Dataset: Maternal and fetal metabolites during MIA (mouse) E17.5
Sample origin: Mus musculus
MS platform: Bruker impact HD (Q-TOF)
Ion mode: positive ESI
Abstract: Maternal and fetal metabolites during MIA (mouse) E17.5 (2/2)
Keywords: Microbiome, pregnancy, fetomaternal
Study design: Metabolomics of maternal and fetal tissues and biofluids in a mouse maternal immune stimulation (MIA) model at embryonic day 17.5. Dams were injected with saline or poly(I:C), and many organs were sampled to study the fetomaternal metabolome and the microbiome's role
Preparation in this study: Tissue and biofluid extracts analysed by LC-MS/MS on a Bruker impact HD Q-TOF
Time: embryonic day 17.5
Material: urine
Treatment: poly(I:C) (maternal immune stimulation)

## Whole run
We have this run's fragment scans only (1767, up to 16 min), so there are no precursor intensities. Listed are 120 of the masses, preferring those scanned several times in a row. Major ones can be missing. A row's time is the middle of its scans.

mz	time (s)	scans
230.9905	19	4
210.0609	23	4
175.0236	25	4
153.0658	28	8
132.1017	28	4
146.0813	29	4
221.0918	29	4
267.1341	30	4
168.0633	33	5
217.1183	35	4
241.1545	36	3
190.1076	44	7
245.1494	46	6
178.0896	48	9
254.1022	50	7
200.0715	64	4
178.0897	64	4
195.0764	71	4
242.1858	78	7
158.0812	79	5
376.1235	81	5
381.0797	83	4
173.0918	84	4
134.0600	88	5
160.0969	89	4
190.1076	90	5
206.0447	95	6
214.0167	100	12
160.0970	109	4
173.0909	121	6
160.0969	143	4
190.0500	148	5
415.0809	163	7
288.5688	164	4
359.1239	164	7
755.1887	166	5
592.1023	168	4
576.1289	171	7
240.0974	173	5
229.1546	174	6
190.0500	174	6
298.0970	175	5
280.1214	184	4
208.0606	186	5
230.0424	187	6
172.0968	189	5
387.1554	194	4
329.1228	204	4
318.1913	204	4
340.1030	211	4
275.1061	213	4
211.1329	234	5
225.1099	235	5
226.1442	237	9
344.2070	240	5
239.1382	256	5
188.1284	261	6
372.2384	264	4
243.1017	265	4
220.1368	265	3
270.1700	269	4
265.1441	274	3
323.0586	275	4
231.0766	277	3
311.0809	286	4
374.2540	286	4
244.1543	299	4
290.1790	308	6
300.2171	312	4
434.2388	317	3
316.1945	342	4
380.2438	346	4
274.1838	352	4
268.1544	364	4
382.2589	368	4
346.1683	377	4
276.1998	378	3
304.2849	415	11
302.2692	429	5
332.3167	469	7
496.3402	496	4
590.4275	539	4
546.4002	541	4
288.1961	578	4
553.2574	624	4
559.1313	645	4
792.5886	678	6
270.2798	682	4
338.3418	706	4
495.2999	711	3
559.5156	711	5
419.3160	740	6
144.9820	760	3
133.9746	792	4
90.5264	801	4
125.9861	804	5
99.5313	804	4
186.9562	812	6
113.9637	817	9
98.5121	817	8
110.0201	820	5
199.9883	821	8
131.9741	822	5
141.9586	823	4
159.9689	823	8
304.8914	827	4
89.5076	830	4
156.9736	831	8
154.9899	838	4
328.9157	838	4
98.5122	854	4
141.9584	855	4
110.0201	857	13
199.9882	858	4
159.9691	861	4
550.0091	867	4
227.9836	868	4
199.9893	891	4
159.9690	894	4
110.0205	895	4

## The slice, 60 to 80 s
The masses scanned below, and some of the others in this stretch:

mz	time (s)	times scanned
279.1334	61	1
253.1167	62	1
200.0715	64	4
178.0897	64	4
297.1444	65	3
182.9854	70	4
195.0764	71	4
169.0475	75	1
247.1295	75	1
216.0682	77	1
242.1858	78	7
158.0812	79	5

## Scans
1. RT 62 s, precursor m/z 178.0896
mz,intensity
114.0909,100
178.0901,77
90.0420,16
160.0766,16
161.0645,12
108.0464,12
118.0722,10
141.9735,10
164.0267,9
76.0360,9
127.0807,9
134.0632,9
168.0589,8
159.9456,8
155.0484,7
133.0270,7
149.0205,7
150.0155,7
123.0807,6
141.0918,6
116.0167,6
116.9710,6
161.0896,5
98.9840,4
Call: Best ion formula, uncertain: C7H16NO2S+.
Peak formulas, by exact mass:
  108.0464: C3H10NOS+
  114.0909: C6H12NO+
  116.0167: C4H6NOS+
  134.0632: C5H12NOS+
  178.0901: precursor

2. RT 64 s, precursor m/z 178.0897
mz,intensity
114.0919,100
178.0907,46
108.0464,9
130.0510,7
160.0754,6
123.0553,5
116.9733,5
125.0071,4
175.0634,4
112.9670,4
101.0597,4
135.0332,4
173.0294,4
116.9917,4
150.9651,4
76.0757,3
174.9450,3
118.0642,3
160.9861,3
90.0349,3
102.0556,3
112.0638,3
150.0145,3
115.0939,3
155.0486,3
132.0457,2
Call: Likely formula C7H15NO2S ([M+H]+, ion C7H16NO2S+).
Peak formulas, by exact mass:
  108.0464: C3H10NOS+
  114.0919: C6H12NO+
  178.0907: precursor

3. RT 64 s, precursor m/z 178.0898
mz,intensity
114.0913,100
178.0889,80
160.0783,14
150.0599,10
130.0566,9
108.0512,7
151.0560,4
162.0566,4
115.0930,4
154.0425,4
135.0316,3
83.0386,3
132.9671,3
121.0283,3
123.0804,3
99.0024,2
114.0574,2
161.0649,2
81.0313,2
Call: Likely formula C7H15NO2S ([M+H]+, ion C7H16NO2S+).
Peak formulas, by exact mass:
  114.0913: C6H12NO+
  160.0783: C7H14NOS+
  178.0889: precursor

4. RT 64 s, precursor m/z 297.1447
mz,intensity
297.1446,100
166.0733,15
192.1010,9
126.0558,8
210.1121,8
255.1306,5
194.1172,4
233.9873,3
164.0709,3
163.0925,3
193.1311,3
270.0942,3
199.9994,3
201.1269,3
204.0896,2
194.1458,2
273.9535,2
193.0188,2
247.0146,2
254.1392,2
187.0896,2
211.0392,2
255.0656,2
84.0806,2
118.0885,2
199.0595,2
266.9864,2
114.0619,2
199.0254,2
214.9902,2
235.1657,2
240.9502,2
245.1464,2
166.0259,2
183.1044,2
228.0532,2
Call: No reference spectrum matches. Formula candidates: C14H21N2O5+ 0.22. Losses from the precursor: HNCO to 254.1392. By mass alone: 126.0558 C6H8NO2+, 84.0806 C5H10N+.

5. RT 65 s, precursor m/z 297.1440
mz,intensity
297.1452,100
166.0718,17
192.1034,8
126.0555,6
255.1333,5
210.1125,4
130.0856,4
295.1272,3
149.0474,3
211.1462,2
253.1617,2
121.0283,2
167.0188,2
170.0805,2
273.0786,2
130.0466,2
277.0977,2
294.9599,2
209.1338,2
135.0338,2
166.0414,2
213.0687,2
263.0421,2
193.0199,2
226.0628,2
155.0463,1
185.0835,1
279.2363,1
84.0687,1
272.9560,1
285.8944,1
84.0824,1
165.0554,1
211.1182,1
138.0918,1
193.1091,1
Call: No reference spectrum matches. Formula candidates: C14H21N2O5+ 0.25. Losses from the precursor: C2H2O to 255.1333.

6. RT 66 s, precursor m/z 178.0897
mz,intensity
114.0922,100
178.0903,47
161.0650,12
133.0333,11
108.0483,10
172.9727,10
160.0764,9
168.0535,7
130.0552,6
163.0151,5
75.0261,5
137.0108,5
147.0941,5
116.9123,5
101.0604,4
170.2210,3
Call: Likely formula C7H15NO2S ([M+H]+, ion C7H16NO2S+). A better scan would help confirm this.
Peak formulas, by exact mass:
  75.0261: C3H7S+
  101.0604: C5H9O2+
  108.0483: C3H10NOS+
  114.0922: C6H12NO+
  178.0903: precursor

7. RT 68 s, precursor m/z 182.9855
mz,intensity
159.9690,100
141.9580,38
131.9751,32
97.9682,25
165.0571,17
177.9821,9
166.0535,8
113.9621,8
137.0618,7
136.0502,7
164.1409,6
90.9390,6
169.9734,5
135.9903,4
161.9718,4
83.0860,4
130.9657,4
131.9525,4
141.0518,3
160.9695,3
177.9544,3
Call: Likely inorganic or metal-containing ion.

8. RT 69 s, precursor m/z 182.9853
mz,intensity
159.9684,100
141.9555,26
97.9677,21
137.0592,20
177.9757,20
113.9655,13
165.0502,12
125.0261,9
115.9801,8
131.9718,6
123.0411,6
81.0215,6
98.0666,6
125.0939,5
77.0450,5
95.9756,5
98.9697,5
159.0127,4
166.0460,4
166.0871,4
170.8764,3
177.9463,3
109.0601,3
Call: Likely inorganic or metal-containing ion.

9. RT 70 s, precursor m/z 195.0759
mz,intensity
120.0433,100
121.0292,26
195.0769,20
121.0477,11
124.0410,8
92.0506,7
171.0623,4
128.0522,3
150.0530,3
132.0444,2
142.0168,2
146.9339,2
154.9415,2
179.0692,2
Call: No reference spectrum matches. Formula candidates: C9H11N2O3+ 0.78. The first would be C9H10N2O3 as [M+H]+. Assuming C9H11N2O3+: peaks explained: 121.0292 C7H5O2+, 120.0433 C7H6NO+, 92.0506 C6H6N+. Losses from the precursor: C2H5NO2 to 120.0433.

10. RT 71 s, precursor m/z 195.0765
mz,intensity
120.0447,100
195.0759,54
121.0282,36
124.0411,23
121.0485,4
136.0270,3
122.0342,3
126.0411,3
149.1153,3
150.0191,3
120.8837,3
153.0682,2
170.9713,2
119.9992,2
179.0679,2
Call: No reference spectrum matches. Formula candidates: C9H11N2O3+ 0.93. The first would be C9H10N2O3 as [M+H]+. Assuming C9H11N2O3+: assigned product ions: 121.0282 C7H5O2+, 120.0447 C7H6NO+. Losses from the precursor: C2H5NO2 to 120.0447.

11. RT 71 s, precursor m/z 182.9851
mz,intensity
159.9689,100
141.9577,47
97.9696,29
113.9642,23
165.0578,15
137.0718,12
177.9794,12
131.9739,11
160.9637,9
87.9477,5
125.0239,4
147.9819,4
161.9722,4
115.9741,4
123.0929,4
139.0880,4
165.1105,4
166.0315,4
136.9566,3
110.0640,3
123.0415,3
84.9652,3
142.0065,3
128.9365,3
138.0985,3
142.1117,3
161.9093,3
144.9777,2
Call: Likely inorganic or metal-containing ion.

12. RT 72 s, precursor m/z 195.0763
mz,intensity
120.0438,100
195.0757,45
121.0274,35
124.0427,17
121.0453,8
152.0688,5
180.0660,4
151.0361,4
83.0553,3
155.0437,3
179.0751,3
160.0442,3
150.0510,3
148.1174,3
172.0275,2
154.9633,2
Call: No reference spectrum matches. Formula candidates: C9H11N2O3+ 0.91. The first would be C9H10N2O3 as [M+H]+. Assuming C9H11N2O3+: assigned product ions: 121.0274 C7H5O2+, 120.0438 C7H6NO+. Losses from the precursor: C2H5NO2 to 120.0438.

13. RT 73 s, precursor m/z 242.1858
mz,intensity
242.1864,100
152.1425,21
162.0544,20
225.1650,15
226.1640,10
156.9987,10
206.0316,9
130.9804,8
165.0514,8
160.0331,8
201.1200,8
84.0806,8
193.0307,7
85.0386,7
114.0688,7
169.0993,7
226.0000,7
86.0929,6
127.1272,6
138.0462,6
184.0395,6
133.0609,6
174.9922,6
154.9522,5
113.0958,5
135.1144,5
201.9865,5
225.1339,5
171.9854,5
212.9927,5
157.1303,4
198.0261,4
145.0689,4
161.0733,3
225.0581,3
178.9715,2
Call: Best ion formula, uncertain: C12H24N3O2+. A better scan would help confirm this.

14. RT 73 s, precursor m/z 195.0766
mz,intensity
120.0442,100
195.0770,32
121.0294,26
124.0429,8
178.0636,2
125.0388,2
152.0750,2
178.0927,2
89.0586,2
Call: Best ion formula, uncertain: C9H11N2O3+. The call may need more than this one scan.
Peak formulas, by exact mass:
  120.0442: C7H6NO+
  121.0294: C7H5O2+
  195.0770: precursor
Candidates for C9H10N2O3 [M+H]+, with the chance of each:
  4-Aminohippuric acid, Nc1ccc(C(=O)NCC(=O)O)cc1 0.27
  none of these 0.73

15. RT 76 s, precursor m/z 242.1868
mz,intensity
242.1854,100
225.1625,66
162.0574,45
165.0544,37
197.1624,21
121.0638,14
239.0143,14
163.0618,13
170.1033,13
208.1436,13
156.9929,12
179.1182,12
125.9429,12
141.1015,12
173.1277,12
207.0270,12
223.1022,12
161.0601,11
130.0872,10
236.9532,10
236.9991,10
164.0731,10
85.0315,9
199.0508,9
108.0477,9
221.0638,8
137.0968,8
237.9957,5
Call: Best ion formula, uncertain: C12H24N3O2+. A better scan would help confirm this.

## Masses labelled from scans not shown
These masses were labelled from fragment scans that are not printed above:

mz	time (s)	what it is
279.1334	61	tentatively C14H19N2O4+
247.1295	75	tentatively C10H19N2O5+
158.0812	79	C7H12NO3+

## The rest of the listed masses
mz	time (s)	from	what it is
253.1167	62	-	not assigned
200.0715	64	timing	probably [M+Na]+ of the molecule that gives 178.0897 (C7H15NO2S)
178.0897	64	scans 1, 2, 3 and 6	probably C7H15NO2S [M+H]+
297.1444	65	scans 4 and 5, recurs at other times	not assigned (perhaps background, or a peak's tail)
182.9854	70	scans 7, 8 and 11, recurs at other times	probably an inorganic or metal-containing ion (perhaps background, or a peak's tail)
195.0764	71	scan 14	tentatively C9H11N2O3+
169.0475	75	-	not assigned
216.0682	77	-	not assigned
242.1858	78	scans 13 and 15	tentatively C12H24N3O2+

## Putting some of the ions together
- At 64 s, 2 masses probably come from one molecule, C7H15NO2S: 178.0897 [M+H]+ and 200.0715 [M+Na]+.